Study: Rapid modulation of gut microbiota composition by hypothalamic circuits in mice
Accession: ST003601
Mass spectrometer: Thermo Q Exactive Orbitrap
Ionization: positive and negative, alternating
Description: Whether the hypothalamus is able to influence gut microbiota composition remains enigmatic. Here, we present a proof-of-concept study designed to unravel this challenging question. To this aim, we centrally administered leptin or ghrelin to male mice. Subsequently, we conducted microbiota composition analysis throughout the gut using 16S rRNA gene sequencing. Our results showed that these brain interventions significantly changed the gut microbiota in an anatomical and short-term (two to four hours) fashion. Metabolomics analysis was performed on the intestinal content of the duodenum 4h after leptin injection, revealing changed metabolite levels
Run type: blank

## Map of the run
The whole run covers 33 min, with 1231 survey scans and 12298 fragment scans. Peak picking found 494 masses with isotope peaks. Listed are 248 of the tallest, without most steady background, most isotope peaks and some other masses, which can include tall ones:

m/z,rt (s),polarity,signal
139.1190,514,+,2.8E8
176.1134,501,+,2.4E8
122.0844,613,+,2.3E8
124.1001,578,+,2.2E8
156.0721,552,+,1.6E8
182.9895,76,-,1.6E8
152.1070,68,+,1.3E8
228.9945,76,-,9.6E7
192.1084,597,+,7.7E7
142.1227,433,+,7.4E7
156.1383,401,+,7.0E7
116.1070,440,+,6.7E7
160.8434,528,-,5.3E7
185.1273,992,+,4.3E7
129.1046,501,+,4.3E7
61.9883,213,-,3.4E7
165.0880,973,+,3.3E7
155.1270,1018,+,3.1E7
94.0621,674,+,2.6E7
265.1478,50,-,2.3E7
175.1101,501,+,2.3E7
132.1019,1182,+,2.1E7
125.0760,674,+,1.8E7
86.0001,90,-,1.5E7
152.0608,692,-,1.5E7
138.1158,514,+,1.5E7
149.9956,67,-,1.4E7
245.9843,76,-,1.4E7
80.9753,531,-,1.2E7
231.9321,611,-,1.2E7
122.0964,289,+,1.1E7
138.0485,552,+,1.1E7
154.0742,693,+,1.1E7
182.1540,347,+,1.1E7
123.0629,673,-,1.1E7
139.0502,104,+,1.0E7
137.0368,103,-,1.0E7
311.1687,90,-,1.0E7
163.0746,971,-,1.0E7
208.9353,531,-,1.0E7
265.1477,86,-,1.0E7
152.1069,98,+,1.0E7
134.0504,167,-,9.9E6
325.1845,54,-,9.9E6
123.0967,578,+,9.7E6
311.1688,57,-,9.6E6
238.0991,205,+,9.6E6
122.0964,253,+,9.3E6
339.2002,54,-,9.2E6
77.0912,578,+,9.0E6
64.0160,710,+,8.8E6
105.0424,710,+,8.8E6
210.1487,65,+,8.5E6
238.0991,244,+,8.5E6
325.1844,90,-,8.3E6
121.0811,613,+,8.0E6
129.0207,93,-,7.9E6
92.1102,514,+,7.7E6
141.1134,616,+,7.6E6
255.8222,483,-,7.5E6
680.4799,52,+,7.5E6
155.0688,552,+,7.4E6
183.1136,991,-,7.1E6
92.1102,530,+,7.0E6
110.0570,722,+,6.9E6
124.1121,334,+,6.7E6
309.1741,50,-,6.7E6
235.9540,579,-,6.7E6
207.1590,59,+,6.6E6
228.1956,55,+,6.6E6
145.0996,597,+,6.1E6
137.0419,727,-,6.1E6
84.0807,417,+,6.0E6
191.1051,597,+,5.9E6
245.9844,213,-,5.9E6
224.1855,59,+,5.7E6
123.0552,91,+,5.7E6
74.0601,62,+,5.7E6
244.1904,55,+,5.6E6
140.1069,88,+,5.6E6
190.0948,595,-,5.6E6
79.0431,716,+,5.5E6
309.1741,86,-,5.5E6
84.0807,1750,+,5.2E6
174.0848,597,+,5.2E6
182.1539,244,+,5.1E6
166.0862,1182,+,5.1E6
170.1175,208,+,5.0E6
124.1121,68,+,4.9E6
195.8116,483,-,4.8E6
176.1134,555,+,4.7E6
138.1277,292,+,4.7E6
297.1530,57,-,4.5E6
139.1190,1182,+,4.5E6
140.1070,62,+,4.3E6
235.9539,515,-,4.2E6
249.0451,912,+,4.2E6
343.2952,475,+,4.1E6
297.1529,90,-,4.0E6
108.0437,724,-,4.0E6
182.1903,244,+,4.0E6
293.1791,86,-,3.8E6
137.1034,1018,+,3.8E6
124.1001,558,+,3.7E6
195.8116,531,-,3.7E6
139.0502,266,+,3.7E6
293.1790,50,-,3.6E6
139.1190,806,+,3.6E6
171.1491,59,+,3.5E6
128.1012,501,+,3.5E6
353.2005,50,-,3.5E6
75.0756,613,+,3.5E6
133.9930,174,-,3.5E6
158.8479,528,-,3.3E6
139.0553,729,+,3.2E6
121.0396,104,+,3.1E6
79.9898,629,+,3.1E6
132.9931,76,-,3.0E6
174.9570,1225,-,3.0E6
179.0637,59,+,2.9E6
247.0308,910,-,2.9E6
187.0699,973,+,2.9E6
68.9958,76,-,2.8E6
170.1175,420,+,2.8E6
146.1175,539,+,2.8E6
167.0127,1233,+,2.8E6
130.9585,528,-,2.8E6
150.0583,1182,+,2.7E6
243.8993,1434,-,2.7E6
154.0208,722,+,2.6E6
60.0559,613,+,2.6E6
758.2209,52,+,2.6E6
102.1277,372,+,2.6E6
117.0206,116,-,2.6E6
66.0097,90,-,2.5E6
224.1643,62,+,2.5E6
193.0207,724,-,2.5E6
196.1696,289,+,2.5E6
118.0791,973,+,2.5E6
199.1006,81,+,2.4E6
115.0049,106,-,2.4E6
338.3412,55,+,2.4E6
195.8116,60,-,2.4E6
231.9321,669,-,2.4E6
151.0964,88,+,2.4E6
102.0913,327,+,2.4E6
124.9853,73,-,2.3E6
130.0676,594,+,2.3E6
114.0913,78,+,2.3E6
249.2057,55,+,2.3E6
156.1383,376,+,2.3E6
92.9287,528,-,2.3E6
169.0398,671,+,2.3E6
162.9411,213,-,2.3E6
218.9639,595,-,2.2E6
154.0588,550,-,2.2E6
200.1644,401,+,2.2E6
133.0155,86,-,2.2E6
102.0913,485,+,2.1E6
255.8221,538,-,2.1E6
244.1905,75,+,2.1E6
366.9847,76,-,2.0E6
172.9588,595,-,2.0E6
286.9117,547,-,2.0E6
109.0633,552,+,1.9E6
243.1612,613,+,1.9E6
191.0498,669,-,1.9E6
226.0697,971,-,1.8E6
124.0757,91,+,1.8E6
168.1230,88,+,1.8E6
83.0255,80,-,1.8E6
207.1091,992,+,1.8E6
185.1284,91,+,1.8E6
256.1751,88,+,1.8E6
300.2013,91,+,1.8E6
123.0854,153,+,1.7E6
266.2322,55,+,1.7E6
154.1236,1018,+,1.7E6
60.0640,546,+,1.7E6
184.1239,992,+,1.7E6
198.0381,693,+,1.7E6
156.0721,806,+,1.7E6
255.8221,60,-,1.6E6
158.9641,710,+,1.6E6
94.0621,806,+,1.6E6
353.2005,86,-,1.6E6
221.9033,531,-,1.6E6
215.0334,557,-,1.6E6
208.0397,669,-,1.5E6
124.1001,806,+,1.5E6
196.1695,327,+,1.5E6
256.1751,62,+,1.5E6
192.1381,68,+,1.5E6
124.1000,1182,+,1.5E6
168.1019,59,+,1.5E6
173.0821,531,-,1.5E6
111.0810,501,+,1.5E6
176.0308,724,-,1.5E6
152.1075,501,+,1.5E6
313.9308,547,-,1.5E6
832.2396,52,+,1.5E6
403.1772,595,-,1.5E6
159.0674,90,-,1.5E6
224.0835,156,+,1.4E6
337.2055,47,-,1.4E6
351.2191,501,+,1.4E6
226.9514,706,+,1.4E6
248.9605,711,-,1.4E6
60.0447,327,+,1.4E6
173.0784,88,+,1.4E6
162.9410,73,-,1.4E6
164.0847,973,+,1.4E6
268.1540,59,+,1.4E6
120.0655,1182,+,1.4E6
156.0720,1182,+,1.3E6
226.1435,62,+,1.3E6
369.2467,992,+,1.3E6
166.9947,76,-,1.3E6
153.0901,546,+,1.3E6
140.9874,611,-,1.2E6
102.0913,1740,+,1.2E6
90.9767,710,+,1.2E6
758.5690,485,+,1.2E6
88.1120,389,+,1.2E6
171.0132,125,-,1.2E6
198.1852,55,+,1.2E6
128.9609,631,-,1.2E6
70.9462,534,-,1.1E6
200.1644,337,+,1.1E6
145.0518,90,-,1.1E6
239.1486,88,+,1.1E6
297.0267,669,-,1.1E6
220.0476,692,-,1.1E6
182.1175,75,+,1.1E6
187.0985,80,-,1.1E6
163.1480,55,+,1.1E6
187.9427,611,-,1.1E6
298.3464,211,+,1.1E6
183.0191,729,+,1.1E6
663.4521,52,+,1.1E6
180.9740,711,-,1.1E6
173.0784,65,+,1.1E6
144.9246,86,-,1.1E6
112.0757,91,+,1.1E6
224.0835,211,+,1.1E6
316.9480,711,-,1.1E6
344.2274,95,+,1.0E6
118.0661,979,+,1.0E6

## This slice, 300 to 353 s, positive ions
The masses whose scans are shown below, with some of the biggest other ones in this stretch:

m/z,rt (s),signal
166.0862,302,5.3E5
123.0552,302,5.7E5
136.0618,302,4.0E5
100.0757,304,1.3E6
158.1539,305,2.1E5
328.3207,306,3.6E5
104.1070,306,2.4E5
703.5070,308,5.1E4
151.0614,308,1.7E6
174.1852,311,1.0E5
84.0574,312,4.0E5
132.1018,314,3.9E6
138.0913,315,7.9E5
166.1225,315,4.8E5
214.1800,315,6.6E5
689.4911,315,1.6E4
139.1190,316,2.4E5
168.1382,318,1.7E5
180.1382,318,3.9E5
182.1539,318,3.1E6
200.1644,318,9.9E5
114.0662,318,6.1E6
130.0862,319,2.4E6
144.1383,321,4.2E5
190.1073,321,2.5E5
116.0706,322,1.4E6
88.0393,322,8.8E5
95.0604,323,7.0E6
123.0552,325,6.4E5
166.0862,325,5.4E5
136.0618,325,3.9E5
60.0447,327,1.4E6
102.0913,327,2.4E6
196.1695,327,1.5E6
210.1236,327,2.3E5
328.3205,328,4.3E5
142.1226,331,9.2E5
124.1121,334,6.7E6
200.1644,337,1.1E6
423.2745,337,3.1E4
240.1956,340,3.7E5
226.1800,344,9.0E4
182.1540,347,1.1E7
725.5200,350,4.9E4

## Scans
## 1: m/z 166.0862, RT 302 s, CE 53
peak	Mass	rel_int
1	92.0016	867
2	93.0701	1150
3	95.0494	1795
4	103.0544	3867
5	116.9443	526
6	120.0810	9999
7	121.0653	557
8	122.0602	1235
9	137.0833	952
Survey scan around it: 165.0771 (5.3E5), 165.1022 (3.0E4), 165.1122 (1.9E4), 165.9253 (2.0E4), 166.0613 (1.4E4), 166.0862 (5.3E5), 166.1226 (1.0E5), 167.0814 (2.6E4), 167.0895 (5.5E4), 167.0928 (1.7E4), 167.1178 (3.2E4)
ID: [M+H]+ of C9H11NO2: Phenylalanine, NC(Cc1ccccc1)C(=O)O. Confidence 0.92.
Peaks:
93.0701: C7H9+ (C2H3NO2 lost)
95.0494: C6H7O+ (C3H5NO lost)
103.0544: C8H7+ (CH5NO2 lost)
120.0810: C8H10N+ phenylalanine immonium
121.0653: C8H9O+ (CH3NO lost)
122.0602: C7H8NO+ (C2H4O lost)
Possible structures for C9H11NO2 [M+H]+ (probability):
Phenylalanine, NC(Cc1ccccc1)C(=O)O 0.92
other 0.08

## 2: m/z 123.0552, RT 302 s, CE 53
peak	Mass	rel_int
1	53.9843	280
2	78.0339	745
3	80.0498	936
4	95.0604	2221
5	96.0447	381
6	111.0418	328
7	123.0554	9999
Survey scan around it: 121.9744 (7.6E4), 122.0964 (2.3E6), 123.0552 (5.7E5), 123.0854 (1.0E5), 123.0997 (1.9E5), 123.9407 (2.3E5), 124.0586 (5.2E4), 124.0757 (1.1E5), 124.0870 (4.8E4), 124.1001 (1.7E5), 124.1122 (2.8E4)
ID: C6H7N2O+; most likely C6H6N2O as [M+H]+. No structure assigned. Confidence 0.97.
Peaks:
78.0339: C5H4N+ (CH3NO lost)
80.0498: C5H6N+ (HNCO lost)
95.0604: C5H7N2+ (CO lost)
96.0447: C5H6NO+ (HCN lost)
123.0554: precursor
Possible structures for C6H6N2O [M+H]+ (probability):
Nicotinamide, NC(=O)c1cccnc1 0.05
2-amino-4-iminocyclohexa-2,5-dien-1-one, N=C1C=CC(=O)C(N)=C1 0.05
Isonicotinamide, NC(=O)c1ccncc1 0.05
4,5-dihydro-1H-pyrrolo[3,4-b]pyrrol-6-one, O=C1NCc2cc[nH]c21 0.03
other 0.82

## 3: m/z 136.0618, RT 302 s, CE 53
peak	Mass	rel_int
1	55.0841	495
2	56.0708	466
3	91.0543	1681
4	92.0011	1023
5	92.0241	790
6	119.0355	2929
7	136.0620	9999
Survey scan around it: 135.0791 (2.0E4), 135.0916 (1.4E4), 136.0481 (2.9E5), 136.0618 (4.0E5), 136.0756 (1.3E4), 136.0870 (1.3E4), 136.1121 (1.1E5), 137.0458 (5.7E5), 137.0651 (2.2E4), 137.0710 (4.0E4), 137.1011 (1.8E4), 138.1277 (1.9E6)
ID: Ion formula C5H6N5+; adduct and structure open. Confidence 1.00.
Peaks:
92.0241: C4H2N3+ (CH4N2 lost)
119.0355: C5H3N4+ (NH3 lost)
136.0620: precursor

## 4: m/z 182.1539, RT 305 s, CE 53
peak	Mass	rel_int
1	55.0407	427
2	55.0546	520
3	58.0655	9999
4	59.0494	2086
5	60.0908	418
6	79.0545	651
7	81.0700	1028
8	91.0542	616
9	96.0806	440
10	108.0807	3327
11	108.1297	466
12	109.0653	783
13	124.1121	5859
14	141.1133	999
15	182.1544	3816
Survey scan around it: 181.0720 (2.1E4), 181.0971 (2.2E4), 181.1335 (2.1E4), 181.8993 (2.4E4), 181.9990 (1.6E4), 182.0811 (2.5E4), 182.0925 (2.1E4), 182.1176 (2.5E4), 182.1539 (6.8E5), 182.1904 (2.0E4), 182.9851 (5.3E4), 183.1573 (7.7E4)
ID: C11H20NO+; most likely C11H19NO as [M+H]+. No structure assigned. Confidence 0.71.
Peaks:
55.0546: C4H7+
58.0655: C3H8N+
59.0494: C3H7O+
79.0545: C6H7+
81.0700: C6H9+
91.0542: C7H7+
96.0806: C6H10N+ (C5H10O lost)
108.0807: C7H10N+ (C4H10O lost)
109.0653: C7H9O+ (C4H11N lost)
124.1121: C8H14N+ (C3H6O lost)
182.1544: precursor

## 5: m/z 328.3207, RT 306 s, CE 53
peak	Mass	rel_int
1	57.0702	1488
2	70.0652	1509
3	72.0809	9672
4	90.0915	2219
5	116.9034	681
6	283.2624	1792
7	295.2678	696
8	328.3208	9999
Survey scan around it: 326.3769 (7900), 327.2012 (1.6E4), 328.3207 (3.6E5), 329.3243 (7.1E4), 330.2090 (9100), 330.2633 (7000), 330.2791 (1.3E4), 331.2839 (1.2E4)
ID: C20H42NO2+; most likely C20H41NO2 as [M+H]+. No structure assigned. Confidence 0.98.
Peaks:
57.0702: C4H9+
70.0652: C4H8N+
72.0809: C4H10N+
90.0915: C4H12NO+
328.3208: precursor
Possible structures for C20H41NO2 [M+H]+ (probability):
2-(dimethylamino)ethyl hexadecanoate, CCCCCCCCCCCCCCCC(=O)OCCN(C)C 0.16
1-(dimethylamino)ethyl hexadecanoate, CCCCCCCCCCCCCCCC(=O)OC(C)N(C)C 0.09
other 0.75

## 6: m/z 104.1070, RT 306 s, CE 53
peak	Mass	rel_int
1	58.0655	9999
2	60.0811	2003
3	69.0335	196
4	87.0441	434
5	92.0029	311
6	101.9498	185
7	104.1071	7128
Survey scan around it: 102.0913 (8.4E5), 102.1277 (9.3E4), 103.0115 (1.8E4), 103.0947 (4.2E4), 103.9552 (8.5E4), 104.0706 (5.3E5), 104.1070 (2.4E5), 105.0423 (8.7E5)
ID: Ion formula C5H14NO+; adduct and structure open. Confidence 1.00.
Peaks:
58.0655: C3H8N+ (C2H6O lost)
60.0811: C3H10N+ (C2H4O lost)
104.1071: precursor

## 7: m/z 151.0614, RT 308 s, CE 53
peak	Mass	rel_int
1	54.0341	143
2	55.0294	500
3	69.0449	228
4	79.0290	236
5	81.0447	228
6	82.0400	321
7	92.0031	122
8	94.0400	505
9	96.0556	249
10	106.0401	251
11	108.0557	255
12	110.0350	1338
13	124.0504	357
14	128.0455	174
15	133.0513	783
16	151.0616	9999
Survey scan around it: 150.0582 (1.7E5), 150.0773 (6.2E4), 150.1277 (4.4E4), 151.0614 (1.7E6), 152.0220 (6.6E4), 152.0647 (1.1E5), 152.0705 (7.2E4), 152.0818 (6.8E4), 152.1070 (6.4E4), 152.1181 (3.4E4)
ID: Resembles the [M+H]+ spectrum of Hypoxanthine (O=c1[nH]cnc2[nH]cnc12, m/z 137.0458); the precursor differs by +CH2. Ion C6H7N4O+, neutral C6H6N4O. The scaffold is a hypothesis.
Peaks:
54.0341: C3H4N+ (C3H3N3O lost)
55.0294: C2H3N2+ (C4H4N2O lost)
69.0449: C3H5N2+ (C3H2N2O lost)
79.0290: C4H3N2+ (C2H4N2O lost)
81.0447: C4H5N2+ (C2H2N2O lost)
82.0400: C3H4N3+ (C3H3NO lost)
94.0400: C4H4N3+ (C2H3NO lost)
96.0556: C4H6N3+ (C2HNO lost)
106.0401: C5H4N3+ (CH3NO lost)
108.0557: C5H6N3+ (HNCO lost)
110.0350: C4H4N3O+ (C2H3N lost)
124.0504: C5H6N3O+ (HCN lost)
133.0513: C6H5N4+ (H2O lost)
151.0616: precursor

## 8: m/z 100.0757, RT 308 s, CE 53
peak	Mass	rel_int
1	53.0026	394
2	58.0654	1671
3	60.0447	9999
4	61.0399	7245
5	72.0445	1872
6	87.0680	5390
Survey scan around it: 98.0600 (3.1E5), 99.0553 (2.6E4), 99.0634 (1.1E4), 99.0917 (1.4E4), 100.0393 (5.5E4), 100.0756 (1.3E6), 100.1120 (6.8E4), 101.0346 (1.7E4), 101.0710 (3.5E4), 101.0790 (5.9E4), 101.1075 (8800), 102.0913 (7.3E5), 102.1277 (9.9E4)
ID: Ion formula C5H10NO+; adduct and structure open. Confidence 0.90.
Peaks:
58.0654: C3H8N+ (C2H2O lost)
60.0447: C2H6NO+ (C3H4 lost)
72.0445: C3H6NO+ (C2H4 lost)

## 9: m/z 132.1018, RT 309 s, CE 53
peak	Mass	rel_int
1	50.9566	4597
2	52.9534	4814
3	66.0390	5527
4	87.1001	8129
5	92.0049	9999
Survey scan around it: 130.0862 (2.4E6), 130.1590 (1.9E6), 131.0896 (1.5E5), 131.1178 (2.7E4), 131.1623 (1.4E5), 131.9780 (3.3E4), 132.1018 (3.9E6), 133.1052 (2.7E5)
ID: Ion formula C6H14NO2+; adduct and structure open. Some main peaks are unassigned, so the spectrum may be mixed.

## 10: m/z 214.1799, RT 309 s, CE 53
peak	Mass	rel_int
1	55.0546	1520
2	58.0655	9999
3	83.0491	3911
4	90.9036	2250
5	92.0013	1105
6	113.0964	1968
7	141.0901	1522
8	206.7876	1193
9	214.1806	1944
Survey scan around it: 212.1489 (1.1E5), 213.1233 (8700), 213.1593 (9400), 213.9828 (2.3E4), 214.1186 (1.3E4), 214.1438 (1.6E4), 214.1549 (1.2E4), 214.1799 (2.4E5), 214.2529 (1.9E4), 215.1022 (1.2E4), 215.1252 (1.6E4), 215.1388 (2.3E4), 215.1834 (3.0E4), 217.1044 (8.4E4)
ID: C12H24NO2+; most likely C12H23NO2 as [M+H]+. No structure assigned. Confidence 0.90.
Peaks:
55.0546: C4H7+
58.0655: C3H8N+
83.0491: C5H7O+
113.0964: C7H13O+
214.1806: precursor

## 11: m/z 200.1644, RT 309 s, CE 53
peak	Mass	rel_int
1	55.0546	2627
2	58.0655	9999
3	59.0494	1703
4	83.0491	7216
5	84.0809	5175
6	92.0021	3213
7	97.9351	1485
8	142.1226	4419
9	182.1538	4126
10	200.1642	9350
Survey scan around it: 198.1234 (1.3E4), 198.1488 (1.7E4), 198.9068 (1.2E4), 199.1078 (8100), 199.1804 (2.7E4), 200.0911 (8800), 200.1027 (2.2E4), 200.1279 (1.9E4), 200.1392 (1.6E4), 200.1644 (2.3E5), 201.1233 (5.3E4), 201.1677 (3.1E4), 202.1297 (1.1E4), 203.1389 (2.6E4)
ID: Ion formula C11H22NO2+; adduct and structure open. Confidence 1.00.
Peaks:
55.0546: C4H7+
58.0655: C3H8N+
59.0494: C3H7O+
83.0491: C5H7O+
84.0809: C5H10N+
142.1226: C8H16NO+ (C3H6O lost)
182.1538: C11H20NO+ (H2O lost)
200.1642: precursor

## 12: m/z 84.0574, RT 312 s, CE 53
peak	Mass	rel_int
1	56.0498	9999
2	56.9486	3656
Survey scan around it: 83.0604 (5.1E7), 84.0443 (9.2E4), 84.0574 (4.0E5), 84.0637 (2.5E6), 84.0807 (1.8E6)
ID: C3H6N3+; most likely C3H5N3 as [M+H]+. No structure assigned. The spectrum may be mixed.

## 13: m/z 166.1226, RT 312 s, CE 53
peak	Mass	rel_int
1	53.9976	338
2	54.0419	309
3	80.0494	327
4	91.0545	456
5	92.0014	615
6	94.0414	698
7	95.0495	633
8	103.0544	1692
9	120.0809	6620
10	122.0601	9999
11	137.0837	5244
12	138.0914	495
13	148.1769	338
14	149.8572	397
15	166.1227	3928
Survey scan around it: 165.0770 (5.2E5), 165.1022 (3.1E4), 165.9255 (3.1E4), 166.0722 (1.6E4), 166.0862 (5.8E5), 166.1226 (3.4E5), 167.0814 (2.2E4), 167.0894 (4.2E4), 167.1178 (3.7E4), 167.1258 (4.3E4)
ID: Ion formula C10H16NO+; adduct and structure open. Confidence 1.00.
Peaks:
91.0545: C7H7+ (C3H9NO lost)
95.0495: C6H7O+ (C4H9N lost)
103.0544: C8H7+
120.0809: C8H10N+ (C2H6O lost)
122.0601: C7H8NO+ (C3H8 lost)
137.0837: C8H11NO+•
138.0914: C8H12NO+ (C2H4 lost)
166.1227: precursor

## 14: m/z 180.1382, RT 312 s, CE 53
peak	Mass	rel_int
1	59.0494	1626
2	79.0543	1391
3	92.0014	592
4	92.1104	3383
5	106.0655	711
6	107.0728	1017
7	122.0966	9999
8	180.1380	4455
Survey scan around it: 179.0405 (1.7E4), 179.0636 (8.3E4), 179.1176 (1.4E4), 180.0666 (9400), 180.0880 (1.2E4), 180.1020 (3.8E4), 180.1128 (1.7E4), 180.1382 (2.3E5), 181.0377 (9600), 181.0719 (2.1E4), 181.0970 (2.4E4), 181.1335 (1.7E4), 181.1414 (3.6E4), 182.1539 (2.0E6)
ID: Ion formula C11H18NO+; adduct and structure open. Confidence 1.00.
Peaks:
59.0494: C3H7O+
79.0543: C6H7+
106.0655: C7H8N+ (C4H10O lost)
107.0728: C7H9N+•
122.0966: C8H12N+ (C3H6O lost)
180.1380: precursor

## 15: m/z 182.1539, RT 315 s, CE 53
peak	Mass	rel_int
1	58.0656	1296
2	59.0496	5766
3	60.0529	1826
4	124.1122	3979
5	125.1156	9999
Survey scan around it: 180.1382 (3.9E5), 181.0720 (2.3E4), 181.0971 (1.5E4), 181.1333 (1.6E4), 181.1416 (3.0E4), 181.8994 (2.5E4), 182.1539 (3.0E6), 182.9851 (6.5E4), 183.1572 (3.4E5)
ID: Ion formula C11H20NO+; adduct and structure open. Some main peaks are unassigned, so the spectrum may be mixed.

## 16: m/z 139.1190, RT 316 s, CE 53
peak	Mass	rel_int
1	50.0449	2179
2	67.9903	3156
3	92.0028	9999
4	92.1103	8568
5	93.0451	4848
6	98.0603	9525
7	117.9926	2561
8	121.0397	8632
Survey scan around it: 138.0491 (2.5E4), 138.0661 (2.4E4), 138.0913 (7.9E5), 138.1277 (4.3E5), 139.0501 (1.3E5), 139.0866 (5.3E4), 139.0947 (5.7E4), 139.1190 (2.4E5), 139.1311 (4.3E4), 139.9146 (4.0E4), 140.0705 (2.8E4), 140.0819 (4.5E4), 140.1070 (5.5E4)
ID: Formula: undetermined. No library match. The spectrum may be mixed.

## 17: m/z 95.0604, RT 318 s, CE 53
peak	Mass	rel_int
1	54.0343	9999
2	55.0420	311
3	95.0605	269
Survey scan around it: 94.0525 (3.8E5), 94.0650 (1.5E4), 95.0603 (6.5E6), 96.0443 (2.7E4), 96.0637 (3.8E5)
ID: Ion formula C5H7N2+; adduct and structure open. Confidence 1.00.
Peaks:
54.0343: C3H4N+ (C2H3N lost)
95.0605: precursor

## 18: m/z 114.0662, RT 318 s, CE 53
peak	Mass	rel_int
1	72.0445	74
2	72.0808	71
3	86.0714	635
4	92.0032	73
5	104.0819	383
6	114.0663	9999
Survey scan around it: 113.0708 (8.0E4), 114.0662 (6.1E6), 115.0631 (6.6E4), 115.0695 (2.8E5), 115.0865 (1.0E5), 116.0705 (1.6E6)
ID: Ion formula C4H8N3O+; adduct and structure open. Confidence 1.00.
Peaks:
72.0445: C3H6NO+ (CH2N2 lost)
86.0714: C3H8N3+ (CO lost)
114.0663: precursor
Possible structures (probability):
Creatinine, Cn1cc(O)nc1N as [M+H]+ 0.14
Creatine, CN(CC(=O)O)C(=N)N as [M+H-H2O]+ 0.12
other 0.74

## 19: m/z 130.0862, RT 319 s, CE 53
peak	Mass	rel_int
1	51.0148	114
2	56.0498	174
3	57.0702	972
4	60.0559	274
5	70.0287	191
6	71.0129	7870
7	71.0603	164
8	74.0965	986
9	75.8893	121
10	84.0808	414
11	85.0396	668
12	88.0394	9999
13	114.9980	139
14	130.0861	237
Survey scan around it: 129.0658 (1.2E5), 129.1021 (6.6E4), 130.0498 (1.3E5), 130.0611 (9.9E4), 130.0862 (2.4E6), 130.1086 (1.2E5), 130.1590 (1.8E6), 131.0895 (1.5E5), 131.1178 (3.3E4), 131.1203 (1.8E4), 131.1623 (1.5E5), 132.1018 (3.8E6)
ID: C6H12NO2+; most likely C6H11NO2 as [M+H]+. No structure assigned. Confidence 0.95.
Peaks:
57.0702: C4H9+ (C2H3NO2 lost)
71.0129: C3H3O2+ (C3H9N lost)
74.0965: C4H12N+ (C2O2 lost)
84.0808: C5H10N+ (CH2O2 lost)
88.0394: C3H6NO2+ (C3H6 lost)
130.0861: precursor
Possible structures for C6H11NO2 [M+H]+ (probability):
CC(C)NC(=O)C=CO (in silico) 0.09
3-propoxyprop-2-enamide, CCCOC=CC(N)=O 0.03
3-hydroxy-N-propylprop-2-enamide, CCCNC(=O)C=CO 0.03
other 0.85

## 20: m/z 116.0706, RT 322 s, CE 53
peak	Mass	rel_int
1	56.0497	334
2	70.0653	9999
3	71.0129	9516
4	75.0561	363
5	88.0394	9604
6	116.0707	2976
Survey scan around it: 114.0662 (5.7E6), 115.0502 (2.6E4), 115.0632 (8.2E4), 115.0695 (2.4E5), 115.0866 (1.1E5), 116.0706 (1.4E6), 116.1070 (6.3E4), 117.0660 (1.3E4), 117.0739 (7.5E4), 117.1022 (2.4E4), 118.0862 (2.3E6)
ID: C5H10NO2+; most likely C5H9NO2 as [M+H]+. No structure assigned. Confidence 0.97.
Peaks:
70.0653: C4H8N+ (CH2O2 lost)
71.0129: C3H3O2+ (C2H7N lost)
88.0394: C3H6NO2+ (C2H4 lost)
116.0707: precursor

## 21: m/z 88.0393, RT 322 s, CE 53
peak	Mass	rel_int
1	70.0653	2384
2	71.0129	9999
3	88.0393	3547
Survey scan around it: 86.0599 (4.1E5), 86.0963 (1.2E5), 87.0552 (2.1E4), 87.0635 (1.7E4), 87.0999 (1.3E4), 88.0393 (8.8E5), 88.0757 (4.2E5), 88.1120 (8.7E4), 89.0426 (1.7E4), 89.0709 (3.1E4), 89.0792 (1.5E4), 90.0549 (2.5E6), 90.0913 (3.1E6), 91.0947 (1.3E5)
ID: Ion formula C3H6NO2+; adduct and structure open. Confidence 1.00.
Peaks:
71.0129: C3H3O2+ (NH3 lost)
88.0393: precursor

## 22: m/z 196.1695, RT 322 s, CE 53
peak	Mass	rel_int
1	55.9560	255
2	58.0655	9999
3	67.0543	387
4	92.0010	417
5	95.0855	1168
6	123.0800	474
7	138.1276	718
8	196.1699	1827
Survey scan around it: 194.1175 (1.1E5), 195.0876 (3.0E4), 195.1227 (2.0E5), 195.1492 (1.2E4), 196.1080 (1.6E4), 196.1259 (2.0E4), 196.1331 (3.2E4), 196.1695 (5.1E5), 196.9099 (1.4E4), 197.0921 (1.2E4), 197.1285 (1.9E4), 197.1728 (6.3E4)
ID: Ion formula C12H22NO+; adduct and structure open. Confidence 1.00.
Peaks:
58.0655: C3H8N+
95.0855: C7H11+
123.0800: C8H11O+ (C4H11N lost)
138.1276: C9H16N+ (C3H6O lost)
196.1699: precursor

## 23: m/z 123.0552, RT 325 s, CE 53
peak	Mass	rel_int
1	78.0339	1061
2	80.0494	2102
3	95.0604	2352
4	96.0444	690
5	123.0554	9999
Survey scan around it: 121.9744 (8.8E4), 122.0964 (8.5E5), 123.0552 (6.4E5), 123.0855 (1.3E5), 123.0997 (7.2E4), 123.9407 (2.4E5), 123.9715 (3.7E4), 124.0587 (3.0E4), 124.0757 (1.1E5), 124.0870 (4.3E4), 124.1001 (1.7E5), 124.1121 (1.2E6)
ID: C6H7N2O+; most likely C6H6N2O as [M+H]+. No structure assigned. Confidence 0.98.
Peaks:
78.0339: C5H4N+ (CH3NO lost)
80.0494: C5H6N+ (HNCO lost)
95.0604: C5H7N2+ (CO lost)
96.0444: C5H6NO+ (HCN lost)
123.0554: precursor
Possible structures for C6H6N2O [M+H]+ (probability):
Nicotinamide, NC(=O)c1cccnc1 0.05
2-amino-4-iminocyclohexa-2,5-dien-1-one, N=C1C=CC(=O)C(N)=C1 0.05
Isonicotinamide, NC(=O)c1ccncc1 0.05
4,5-dihydro-1H-pyrrolo[3,4-b]pyrrol-6-one, O=C1NCc2cc[nH]c21 0.03
other 0.82

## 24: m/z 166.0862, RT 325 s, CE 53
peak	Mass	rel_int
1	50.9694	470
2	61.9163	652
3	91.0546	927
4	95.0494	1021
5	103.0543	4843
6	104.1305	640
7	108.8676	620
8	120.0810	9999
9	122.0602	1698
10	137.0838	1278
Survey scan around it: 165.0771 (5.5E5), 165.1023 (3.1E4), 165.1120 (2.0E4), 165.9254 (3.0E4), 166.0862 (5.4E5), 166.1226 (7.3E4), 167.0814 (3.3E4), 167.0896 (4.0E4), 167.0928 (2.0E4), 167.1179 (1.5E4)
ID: [M+H]+ of C9H11NO2: Phenylalanine, NC(Cc1ccccc1)C(=O)O. Confidence 0.92.
Peaks:
91.0546: C7H7+ benzyl/tropylium
95.0494: C6H7O+ (C3H5NO lost)
103.0543: C8H7+ (CH5NO2 lost)
120.0810: C8H10N+ phenylalanine immonium
122.0602: C7H8NO+ (C2H4O lost)
137.0838: C8H11NO+•
Possible structures for C9H11NO2 [M+H]+ (probability):
Phenylalanine, NC(Cc1ccccc1)C(=O)O 0.92
other 0.08

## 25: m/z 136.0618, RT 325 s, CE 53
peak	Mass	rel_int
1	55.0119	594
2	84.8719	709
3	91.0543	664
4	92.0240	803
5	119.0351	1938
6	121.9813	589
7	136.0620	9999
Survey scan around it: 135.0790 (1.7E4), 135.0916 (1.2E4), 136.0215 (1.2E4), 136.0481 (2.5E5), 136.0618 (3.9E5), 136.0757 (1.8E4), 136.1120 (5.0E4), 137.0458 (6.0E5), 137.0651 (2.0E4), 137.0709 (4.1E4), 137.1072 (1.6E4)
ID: Ion formula C5H6N5+; adduct and structure open. Confidence 1.00.
Peaks:
92.0240: C4H2N3+ (CH4N2 lost)
119.0351: C5H3N4+ (NH3 lost)
136.0620: precursor

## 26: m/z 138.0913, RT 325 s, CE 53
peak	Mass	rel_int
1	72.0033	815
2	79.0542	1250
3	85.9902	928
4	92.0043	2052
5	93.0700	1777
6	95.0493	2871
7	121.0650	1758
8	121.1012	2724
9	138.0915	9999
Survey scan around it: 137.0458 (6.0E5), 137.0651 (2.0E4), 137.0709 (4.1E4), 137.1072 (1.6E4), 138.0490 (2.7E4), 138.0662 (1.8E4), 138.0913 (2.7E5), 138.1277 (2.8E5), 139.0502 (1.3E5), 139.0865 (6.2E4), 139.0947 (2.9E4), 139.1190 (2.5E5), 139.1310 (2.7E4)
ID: Ion formula C8H12NO+; adduct and structure open. Confidence 1.00.
Peaks:
79.0542: C6H7+ (C2H5NO lost)
93.0700: C7H9+ (CH3NO lost)
95.0493: C6H7O+ (C2H5N lost)
121.0650: C8H9O+ (NH3 lost)
138.0915: precursor

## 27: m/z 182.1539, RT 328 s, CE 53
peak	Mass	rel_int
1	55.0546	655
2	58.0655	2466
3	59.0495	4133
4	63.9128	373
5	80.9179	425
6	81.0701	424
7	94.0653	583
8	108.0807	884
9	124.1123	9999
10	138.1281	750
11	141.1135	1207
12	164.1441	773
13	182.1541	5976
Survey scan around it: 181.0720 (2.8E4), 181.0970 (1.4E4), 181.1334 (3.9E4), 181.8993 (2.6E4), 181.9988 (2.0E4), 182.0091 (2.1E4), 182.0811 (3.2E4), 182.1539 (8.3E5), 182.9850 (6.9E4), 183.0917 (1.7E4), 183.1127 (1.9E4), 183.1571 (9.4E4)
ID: Ion formula C11H20NO+; adduct and structure open. Confidence 0.99.
Peaks:
55.0546: C4H7+
58.0655: C3H8N+
59.0495: C3H7O+
81.0701: C6H9+
94.0653: C6H8N+ (C5H12O lost)
108.0807: C7H10N+ (C4H10O lost)
124.1123: C8H14N+ (C3H6O lost)
138.1281: C9H16N+ (C2H4O lost)
164.1441: C11H18N+ (H2O lost)
182.1541: precursor

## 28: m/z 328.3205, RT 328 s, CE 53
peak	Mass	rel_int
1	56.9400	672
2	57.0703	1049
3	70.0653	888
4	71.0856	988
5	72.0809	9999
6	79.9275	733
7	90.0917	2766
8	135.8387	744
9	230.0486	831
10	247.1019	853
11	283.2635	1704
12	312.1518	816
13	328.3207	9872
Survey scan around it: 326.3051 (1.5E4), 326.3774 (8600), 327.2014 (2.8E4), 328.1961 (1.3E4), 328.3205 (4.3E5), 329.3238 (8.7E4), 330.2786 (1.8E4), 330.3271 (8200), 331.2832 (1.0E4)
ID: C20H42NO2+; most likely C20H41NO2 as [M+H]+. No structure assigned. Confidence 0.95.
Peaks:
57.0703: C4H9+
70.0653: C4H8N+
71.0856: C5H11+
72.0809: C4H10N+
90.0917: C4H12NO+
283.2635: C18H35O2+ (C2H7N lost)
328.3207: precursor
Possible structures for C20H41NO2 [M+H]+ (probability):
2-(dimethylamino)ethyl hexadecanoate, CCCCCCCCCCCCCCCC(=O)OCCN(C)C 0.16
1-(dimethylamino)ethyl hexadecanoate, CCCCCCCCCCCCCCCC(=O)OC(C)N(C)C 0.09
other 0.75

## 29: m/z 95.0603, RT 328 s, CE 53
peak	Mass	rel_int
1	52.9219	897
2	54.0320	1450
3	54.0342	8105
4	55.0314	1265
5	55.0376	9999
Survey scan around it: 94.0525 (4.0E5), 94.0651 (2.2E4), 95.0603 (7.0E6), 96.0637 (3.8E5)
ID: Ion formula probably C5H7N2+. Some main peaks are unassigned, so the spectrum may be mixed.

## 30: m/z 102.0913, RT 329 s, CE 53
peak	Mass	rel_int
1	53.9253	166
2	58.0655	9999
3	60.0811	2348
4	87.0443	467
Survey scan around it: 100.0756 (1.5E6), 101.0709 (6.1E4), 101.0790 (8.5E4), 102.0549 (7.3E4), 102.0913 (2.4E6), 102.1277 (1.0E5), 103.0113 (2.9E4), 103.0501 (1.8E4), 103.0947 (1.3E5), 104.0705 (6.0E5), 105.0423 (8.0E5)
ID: Ion formula C5H12NO+; adduct and structure open. Confidence 1.00.
Peaks:
58.0655: C3H8N+ (C2H4O lost)
60.0811: C3H10N+ (C2H2O lost)

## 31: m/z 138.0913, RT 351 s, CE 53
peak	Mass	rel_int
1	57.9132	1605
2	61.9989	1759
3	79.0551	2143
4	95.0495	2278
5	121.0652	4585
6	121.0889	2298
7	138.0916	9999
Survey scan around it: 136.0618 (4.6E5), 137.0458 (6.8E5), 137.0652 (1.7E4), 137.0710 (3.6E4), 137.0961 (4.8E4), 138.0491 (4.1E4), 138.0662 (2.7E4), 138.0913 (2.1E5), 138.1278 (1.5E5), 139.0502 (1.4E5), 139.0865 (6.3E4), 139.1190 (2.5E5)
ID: C8H12NO+; most likely C8H11NO as [M+H]+. No structure assigned. Confidence 0.98.
Peaks:
79.0551: C6H7+ (C2H5NO lost)
95.0495: C6H7O+ (C2H5N lost)
121.0652: C8H9O+ (NH3 lost)
121.0889: C8H11N+•
138.0916: precursor
Possible structures for C8H11NO [M+H]+ (probability):
m-Tyramine, NCCc1cccc(O)c1 0.18
2-Phenylglycinol, NC(CO)c1ccccc1 0.03
other 0.79

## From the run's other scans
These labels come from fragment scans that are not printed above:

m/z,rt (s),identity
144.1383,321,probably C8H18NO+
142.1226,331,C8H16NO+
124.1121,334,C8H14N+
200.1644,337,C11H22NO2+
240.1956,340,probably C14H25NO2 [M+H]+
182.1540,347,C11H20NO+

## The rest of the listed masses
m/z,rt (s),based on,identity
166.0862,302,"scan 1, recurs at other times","Phenylalanine, C9H11NO2 [M+H]+ (perhaps background, or a peak's tail)"
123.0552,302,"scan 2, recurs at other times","probably C6H6N2O [M+H]+ (perhaps background, or a peak's tail)"
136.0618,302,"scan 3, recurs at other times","C5H6N5+ (perhaps background, or a peak's tail)"
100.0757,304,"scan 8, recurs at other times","C5H10NO+ (perhaps background, or a peak's tail)"
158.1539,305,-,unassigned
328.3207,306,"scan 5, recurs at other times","probably C20H41NO2 [M+H]+ (perhaps background, or a peak's tail)"
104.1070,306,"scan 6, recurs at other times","C5H14NO+ (perhaps background, or a peak's tail)"
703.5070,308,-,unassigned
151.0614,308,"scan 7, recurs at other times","probably C6H6N4O [M+H]+ (perhaps background, or a peak's tail)"
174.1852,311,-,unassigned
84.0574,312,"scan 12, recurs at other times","probably C3H5N3 [M+H]+ (the spectrum may be mixed) (perhaps background, or a peak's tail)"
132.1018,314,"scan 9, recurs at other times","probably C6H14NO2+ (the spectrum may be mixed) (perhaps background, or a peak's tail)"
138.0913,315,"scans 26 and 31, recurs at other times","probably C8H11NO [M+H]+ (perhaps background, or a peak's tail)"
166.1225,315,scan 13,C10H16NO+
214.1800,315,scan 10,probably C12H23NO2 [M+H]+
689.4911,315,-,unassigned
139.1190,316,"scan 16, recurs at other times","unassigned (perhaps background, or a peak's tail)"
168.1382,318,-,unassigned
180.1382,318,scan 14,C11H18NO+
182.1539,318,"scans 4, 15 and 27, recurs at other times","probably C11H19NO [M+H]+ (perhaps background, or a peak's tail)"
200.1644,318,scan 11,C11H22NO2+
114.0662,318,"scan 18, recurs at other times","C4H8N3O+ (perhaps background, or a peak's tail)"
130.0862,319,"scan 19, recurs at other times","probably C6H11NO2 [M+H]+ (perhaps background, or a peak's tail)"
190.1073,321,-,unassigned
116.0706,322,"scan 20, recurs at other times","probably C5H9NO2 [M+H]+ (perhaps background, or a peak's tail)"
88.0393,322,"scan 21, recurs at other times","C3H6NO2+ (perhaps background, or a peak's tail)"
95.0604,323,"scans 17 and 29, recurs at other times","C5H7N2+ (perhaps background, or a peak's tail)"
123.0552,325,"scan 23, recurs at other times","probably C6H6N2O [M+H]+ (perhaps background, or a peak's tail)"
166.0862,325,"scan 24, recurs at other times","Phenylalanine, C9H11NO2 [M+H]+ (perhaps background, or a peak's tail)"
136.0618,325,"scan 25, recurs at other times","C5H6N5+ (perhaps background, or a peak's tail)"
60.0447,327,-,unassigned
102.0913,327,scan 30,C5H12NO+
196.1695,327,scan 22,C12H22NO+
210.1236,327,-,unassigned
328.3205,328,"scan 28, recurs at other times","probably C20H41NO2 [M+H]+ (perhaps background, or a peak's tail)"
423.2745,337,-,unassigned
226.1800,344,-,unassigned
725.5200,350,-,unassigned